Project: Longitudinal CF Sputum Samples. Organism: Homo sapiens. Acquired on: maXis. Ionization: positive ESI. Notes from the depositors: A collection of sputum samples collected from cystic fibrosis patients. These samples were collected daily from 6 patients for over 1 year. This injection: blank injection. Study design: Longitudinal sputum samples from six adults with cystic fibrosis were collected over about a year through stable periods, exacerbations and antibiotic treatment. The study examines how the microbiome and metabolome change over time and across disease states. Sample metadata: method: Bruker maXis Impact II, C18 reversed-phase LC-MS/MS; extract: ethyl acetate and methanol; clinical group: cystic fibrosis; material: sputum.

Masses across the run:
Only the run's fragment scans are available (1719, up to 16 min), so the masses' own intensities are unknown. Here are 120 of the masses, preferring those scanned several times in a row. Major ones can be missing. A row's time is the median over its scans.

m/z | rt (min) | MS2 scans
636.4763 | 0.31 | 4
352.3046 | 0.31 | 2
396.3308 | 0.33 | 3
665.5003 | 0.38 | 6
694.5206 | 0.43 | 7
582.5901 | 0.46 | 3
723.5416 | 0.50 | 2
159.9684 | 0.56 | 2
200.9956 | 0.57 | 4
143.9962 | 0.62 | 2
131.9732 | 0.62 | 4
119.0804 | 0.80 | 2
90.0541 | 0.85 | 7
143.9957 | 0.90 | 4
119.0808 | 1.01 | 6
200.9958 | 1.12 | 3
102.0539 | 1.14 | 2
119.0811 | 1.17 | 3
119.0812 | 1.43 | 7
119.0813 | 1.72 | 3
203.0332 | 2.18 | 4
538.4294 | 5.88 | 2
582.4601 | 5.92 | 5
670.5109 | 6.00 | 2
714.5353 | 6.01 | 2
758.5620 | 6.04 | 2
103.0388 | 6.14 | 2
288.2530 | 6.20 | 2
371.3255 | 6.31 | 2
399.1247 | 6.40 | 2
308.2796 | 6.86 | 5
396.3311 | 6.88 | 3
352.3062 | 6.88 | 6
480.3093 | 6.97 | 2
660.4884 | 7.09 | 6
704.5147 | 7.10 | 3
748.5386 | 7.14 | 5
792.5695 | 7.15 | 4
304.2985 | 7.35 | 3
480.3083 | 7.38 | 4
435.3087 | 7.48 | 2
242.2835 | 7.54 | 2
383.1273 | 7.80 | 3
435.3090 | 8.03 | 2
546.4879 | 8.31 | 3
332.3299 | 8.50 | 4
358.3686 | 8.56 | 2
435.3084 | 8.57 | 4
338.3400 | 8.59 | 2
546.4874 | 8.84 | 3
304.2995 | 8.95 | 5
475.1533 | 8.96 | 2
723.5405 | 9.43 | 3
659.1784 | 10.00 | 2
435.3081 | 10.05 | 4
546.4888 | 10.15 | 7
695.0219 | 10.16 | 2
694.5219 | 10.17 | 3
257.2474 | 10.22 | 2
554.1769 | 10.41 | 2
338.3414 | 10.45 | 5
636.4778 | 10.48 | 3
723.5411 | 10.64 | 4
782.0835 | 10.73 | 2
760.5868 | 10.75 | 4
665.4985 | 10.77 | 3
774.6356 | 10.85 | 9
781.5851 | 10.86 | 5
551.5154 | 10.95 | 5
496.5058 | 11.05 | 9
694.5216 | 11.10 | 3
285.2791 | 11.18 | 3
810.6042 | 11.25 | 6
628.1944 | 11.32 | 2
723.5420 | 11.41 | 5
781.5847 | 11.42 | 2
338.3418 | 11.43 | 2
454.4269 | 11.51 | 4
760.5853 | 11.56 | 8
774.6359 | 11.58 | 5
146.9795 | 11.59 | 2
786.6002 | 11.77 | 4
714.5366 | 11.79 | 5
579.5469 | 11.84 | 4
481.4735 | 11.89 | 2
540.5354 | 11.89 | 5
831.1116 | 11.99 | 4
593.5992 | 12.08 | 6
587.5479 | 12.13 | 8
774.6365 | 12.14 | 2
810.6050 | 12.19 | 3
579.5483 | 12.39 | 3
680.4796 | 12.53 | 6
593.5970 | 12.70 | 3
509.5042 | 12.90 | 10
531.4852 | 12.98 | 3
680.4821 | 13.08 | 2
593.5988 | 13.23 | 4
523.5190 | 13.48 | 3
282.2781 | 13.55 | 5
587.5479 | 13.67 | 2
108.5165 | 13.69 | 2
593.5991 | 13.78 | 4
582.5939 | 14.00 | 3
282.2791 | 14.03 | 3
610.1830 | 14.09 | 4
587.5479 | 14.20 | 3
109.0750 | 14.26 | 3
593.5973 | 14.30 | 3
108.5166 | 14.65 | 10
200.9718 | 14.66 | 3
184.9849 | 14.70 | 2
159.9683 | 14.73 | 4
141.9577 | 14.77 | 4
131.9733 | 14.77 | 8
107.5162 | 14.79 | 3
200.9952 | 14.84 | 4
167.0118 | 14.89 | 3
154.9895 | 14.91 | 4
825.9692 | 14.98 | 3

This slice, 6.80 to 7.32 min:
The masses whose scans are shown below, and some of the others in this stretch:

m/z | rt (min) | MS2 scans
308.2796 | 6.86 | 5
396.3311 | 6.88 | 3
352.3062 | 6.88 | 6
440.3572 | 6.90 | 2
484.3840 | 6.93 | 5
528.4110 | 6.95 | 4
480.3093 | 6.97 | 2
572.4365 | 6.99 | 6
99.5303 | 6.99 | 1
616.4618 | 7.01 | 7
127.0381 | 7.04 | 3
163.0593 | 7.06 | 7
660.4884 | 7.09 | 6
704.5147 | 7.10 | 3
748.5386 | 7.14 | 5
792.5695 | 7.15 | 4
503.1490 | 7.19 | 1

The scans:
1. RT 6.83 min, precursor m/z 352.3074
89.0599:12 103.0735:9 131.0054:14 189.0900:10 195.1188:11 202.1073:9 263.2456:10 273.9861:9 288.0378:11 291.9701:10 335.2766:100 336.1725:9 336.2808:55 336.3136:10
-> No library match. No formula scored well. By mass alone: 89.0599 C4H9O2+.

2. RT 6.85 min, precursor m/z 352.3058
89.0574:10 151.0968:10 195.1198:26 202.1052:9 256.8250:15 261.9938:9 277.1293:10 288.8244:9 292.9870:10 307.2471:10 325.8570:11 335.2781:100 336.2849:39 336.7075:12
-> Tentative composition C18H42NO5+.

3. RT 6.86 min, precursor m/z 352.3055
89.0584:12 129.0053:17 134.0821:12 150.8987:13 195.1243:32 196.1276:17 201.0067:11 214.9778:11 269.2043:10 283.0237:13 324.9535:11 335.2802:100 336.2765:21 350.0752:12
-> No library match. No formula scored well. Neutral losses: NH3 to 335.2802. By mass alone: 89.0584 C4H9O2+.

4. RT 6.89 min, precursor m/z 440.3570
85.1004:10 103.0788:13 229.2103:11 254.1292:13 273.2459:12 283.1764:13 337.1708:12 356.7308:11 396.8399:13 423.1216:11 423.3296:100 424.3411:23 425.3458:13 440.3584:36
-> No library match. No formula scored well. Neutral losses: NH3 to 423.3296. By mass alone: 85.1004 C6H13+.

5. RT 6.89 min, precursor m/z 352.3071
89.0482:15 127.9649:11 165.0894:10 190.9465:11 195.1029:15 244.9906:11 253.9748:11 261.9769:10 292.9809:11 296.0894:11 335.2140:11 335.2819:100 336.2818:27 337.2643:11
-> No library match. No formula scored well. Neutral losses: NH3 to 335.2819.

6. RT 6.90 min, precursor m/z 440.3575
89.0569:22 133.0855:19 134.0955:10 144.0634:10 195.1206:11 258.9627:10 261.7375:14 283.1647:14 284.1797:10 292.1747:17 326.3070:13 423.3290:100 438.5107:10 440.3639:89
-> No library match. No formula scored well. Neutral losses: NH3 to 423.3290.

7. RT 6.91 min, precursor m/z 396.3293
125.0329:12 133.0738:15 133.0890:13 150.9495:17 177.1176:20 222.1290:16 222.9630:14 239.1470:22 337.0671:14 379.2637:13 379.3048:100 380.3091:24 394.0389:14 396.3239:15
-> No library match. No formula scored well. Neutral losses: NH3 to 379.3048.

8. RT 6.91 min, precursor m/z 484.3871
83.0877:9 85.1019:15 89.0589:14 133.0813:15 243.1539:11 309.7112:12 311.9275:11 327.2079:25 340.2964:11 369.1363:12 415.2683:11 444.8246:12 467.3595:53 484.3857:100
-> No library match. No formula scored well. Neutral losses: NH3 to 467.3595. By mass alone: 89.0589 C4H9O2+, 85.1019 C6H13+. Possible markers: 89.0589 (polyethylene glycol unit).

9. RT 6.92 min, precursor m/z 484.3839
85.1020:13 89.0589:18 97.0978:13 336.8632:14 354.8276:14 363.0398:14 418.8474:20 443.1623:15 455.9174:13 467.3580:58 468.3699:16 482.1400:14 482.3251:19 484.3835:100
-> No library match. No formula scored well. Neutral losses: NH3 to 467.3580. By mass alone: 89.0589 C4H9O2+, 85.1020 C6H13+. Possible markers: 89.0589 (polyethylene glycol unit).

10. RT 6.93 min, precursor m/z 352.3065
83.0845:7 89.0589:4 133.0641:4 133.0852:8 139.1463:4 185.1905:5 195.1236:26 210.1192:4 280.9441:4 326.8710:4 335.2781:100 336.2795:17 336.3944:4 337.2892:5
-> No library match. No formula scored well. Neutral losses: NH3 to 335.2781. By mass alone: 83.0845 C6H11+.

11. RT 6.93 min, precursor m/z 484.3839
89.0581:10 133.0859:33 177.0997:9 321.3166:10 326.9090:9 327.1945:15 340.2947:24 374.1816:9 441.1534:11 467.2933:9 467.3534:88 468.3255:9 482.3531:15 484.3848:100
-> Tentative composition C24H54NO8+. The call may need more than this one scan.
Structure candidates for C24H50O8 [M+NH4]+, most likely first:
  CCCCCCCCCCOCCOCCOCCOCCOCCOCCOCCO: 0.14
  none of these: 0.86
Assigned peaks:
  484.3848 precursor
  467.3534 C24H51O8+ loss of NH3
  321.3166 C22H41O+
  133.0859 C6H13O3+
  89.0581 C4H9O2+

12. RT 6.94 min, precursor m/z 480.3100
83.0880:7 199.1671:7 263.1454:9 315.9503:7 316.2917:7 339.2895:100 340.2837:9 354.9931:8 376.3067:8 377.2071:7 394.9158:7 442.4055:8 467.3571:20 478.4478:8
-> Fragments are those of a lysophosphatidylethanolamine. Mass fits LPE 18:1, C23H46NO7P, as [M+H]+. The chain is known only by its carbons and double bonds.
Assigned peaks:
  377.2071 C18H34O6P+
  340.2837 C20H38NO3+
  339.2895 C21H39O3+
  199.1671 C12H23O2+

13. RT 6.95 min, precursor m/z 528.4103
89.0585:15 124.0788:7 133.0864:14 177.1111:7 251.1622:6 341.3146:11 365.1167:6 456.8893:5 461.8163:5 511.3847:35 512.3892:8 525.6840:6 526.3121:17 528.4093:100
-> [M+NH4]+ of C26H54O9; a weak lead is CCCCCCCCCCOCCOCCOCCOCCOCCOCCOCCOCCO or something close to it.

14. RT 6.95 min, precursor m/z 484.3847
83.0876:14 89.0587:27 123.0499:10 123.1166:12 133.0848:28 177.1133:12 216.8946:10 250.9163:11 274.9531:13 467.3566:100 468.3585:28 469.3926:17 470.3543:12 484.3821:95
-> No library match. Candidate ion formulas, none certain: C23H55N3O5P+, score 0.34. Neutral losses: NH3 to 467.3566. By mass alone: 123.1166 C9H15+, 89.0587 C4H9O2+. Possible markers: 89.0587 (polyethylene glycol unit).

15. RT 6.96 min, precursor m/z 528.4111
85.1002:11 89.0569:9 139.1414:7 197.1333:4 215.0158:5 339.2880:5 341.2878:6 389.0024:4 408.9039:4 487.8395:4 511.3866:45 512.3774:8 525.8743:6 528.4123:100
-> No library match. No formula scored well. Neutral losses: NH3 to 511.3866. By mass alone: 85.1002 C6H13+.

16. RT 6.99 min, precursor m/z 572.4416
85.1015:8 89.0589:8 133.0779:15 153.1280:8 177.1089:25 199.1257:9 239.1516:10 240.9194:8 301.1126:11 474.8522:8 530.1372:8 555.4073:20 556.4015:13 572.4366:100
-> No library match. No formula scored well. By mass alone: 153.1280 C10H17O+, 89.0589 C4H9O2+, 85.1015 C6H13+. Possible markers: 89.0589 (polyethylene glycol unit).

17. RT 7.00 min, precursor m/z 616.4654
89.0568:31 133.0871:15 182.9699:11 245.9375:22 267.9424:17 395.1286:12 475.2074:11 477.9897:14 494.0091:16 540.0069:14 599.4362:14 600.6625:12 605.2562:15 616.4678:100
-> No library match. No formula scored well. Neutral losses: NH3 to 599.4362.

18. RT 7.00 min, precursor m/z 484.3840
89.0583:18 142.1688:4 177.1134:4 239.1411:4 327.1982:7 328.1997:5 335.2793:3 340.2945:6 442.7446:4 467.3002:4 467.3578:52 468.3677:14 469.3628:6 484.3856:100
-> Tentative composition C24H54NO8+. The call may need more than this one scan.
Structure candidates for C24H50O8 [M+NH4]+, most likely first:
  CCCCCCCCCCOCCOCCOCCOCCOCCOCCOCCO: 0.16
  CCCCCC(CCC)COCCOCCOCCOCCOCCOCCOCCO: 0.03
  none of these: 0.81
Assigned peaks:
  484.3856 precursor
  467.3578 C24H51O8+ loss of NH3
  335.2793 C18H39O5+
  327.1982 C14H31O8+
  89.0583 C4H9O2+

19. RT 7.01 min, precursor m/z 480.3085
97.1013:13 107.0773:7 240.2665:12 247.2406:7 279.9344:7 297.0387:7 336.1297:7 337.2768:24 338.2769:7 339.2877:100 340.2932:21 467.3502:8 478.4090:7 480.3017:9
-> Likely the lipid LPE 18:1 (C23H46NO7P, [M+H]+).
Assigned peaks:
  480.3017 precursor
  339.2877 C21H39O3+
  247.2406 C18H31+
  240.2665 C16H34N+
  97.1013 C7H13+

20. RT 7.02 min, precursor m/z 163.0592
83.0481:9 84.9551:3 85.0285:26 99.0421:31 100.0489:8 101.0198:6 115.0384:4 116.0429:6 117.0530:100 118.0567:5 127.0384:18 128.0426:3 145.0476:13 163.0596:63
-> Ion formula C6H11O5+; adduct and structure open. A better scan would help confirm this.
Assigned peaks:
  163.0596 precursor
  127.0384 C6H7O3+ loss of 2 H2O
  117.0530 C5H9O3+ loss of CH2O2
  115.0384 C5H7O3+ loss of CH4O2
  85.0285 C4H5O2+ loss of C2H6O3
  83.0481 C5H7O+ loss of CH4O4

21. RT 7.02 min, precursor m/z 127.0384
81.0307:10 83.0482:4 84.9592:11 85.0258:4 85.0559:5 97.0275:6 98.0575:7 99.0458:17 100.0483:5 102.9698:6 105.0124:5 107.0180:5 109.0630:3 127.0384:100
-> Tentative composition C6H7O3+.

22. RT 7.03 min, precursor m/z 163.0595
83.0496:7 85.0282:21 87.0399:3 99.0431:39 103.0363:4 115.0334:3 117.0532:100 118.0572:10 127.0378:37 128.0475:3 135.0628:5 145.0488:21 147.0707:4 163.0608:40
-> Ion formula C6H11O5+; adduct and structure open.
Assigned peaks:
  163.0608 precursor
  145.0488 C6H9O4+ loss of H2O
  127.0378 C6H7O3+ loss of 2 H2O
  117.0532 C5H9O3+ loss of CH2O2
  99.0431 C5H7O2+ loss of CH2O2 + H2O
  85.0282 C4H5O2+ loss of C2H6O3
  83.0496 C5H7O+ loss of CH4O4

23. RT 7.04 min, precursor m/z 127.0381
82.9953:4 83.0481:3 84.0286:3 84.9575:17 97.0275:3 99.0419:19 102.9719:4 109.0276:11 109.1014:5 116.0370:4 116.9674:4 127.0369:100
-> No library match. No formula scored well. Neutral losses: H2O to 109.0276, CH2O to 97.0275, CO2 to 83.0481.

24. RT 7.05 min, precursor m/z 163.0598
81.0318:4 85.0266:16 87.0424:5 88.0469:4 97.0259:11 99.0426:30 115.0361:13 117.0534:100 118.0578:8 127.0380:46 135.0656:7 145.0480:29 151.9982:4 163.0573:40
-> Ion formula C6H11O5+; adduct and structure open.
Assigned peaks:
  145.0480 C6H9O4+ loss of H2O
  135.0656 C5H11O4+ loss of CO
  127.0380 C6H7O3+ loss of 2 H2O
  117.0534 C5H9O3+ loss of CH2O2
  99.0426 C5H7O2+ loss of CH2O2 + H2O
  87.0424 C4H7O2+ loss of C2H4O3
  81.0318 C5H5O+

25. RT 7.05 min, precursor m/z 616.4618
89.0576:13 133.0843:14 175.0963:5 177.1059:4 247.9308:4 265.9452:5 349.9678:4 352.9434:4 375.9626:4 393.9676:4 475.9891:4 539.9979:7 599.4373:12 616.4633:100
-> Tentative composition C30H66NO11+.

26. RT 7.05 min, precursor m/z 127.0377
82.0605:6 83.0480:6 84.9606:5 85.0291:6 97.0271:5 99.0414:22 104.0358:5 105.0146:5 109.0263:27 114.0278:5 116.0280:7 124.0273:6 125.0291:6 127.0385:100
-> Tentative composition C6H7O3+. A better scan would help confirm this.

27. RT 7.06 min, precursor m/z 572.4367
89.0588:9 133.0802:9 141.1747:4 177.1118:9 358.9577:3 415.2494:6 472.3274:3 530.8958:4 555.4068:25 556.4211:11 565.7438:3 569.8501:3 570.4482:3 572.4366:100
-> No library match. Candidate ion formulas, none certain: C34H58N3O4+, score 0.25. Neutral losses: NH3 to 555.4068. By mass alone: 89.0588 C4H9O2+. Possible markers: 89.0588 (polyethylene glycol unit).

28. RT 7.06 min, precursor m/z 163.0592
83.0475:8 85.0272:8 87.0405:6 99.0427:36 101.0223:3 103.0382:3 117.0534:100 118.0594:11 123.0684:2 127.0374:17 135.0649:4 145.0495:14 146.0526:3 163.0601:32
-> Ion formula C6H11O5+; adduct and structure open.
Assigned peaks:
  163.0601 precursor
  145.0495 C6H9O4+ loss of H2O
  127.0374 C6H7O3+ loss of 2 H2O
  117.0534 C5H9O3+ loss of CH2O2
  99.0427 C5H7O2+ loss of CH2O2 + H2O
  85.0272 C4H5O2+ loss of C2H6O3
  83.0475 C5H7O+ loss of CH4O4

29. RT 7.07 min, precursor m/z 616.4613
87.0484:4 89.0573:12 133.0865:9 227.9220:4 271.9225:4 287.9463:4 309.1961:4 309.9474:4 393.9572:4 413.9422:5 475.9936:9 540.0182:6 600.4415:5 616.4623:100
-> Tentative composition C30H66NO11+.

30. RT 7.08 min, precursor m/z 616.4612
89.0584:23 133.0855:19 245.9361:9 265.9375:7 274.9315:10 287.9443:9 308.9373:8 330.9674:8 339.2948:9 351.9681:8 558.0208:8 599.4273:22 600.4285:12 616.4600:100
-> Tentative composition C30H66NO11+.

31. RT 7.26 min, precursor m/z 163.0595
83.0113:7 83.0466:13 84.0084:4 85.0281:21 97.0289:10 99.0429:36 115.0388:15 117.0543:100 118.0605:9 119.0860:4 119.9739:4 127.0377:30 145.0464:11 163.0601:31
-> Ion formula C6H11O5+; adduct and structure open.
Assigned peaks:
  163.0601 precursor
  127.0377 C6H7O3+ loss of 2 H2O
  117.0543 C5H9O3+ loss of CH2O2
  115.0388 C5H7O3+ loss of CH4O2
  99.0429 C5H7O2+ loss of CH2O2 + H2O
  97.0289 C5H5O2+
  85.0281 C4H5O2+ loss of C2H6O3
  83.0113 C4H3O2+

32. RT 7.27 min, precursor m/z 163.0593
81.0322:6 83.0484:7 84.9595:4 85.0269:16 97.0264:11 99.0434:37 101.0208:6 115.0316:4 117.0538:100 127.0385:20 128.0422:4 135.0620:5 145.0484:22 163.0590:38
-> Ion formula C6H11O5+; adduct and structure open.
Assigned peaks:
  163.0590 precursor
  145.0484 C6H9O4+ loss of H2O
  127.0385 C6H7O3+ loss of 2 H2O
  117.0538 C5H9O3+ loss of CH2O2
  99.0434 C5H7O2+ loss of CH2O2 + H2O
  85.0269 C4H5O2+ loss of C2H6O3
  83.0484 C5H7O+ loss of CH4O4
  81.0322 C5H5O+

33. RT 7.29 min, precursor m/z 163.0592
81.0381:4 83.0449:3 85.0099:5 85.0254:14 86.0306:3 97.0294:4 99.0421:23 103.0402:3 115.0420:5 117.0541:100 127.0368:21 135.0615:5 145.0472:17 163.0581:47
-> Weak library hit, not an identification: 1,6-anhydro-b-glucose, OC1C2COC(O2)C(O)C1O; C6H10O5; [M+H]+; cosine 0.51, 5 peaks. Candidate ion formulas, none certain: C6H11O5+, score 0.71. Top candidate: [M+H]+ of C6H10O5. If C6H11O5+: assigned product ions: 117.0541 C5H9O3+, 97.0294 C5H5O2+. Neutral losses: CH2O2 to 117.0541, CH2O2 + H2O to 99.0421.

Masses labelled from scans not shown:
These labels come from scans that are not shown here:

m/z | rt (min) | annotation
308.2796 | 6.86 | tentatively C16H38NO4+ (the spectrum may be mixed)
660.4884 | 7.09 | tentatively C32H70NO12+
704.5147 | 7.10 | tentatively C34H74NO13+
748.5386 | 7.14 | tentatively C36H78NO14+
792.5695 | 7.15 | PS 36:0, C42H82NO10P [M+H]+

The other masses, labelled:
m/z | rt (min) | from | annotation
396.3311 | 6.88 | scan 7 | unlabelled
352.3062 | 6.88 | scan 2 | tentatively C18H42NO5+
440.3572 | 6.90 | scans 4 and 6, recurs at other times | unlabelled (perhaps background, or a peak's tail)
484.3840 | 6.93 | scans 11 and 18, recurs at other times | tentatively C24H54NO8+ (perhaps background, or a peak's tail)
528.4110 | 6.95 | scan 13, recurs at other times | tentatively CCCCCCCCCCOCCOCCOCCOCCOCCOCCOCCOCCO or an isomer, C26H54O9 [M+NH4]+, usually a lab contaminant (perhaps background, or a peak's tail)
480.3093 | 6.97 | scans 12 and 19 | LPE 18:1, C23H46NO7P [M+H]+
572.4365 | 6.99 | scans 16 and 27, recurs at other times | unlabelled (perhaps background, or a peak's tail)
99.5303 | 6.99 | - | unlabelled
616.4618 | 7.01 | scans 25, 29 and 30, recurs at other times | tentatively C30H66NO11+ (perhaps background, or a peak's tail)
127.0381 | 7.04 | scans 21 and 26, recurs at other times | tentatively C6H7O3+ (perhaps background, or a peak's tail)
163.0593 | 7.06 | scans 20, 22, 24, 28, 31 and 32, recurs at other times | probably C6H11O5+ (perhaps background, or a peak's tail)
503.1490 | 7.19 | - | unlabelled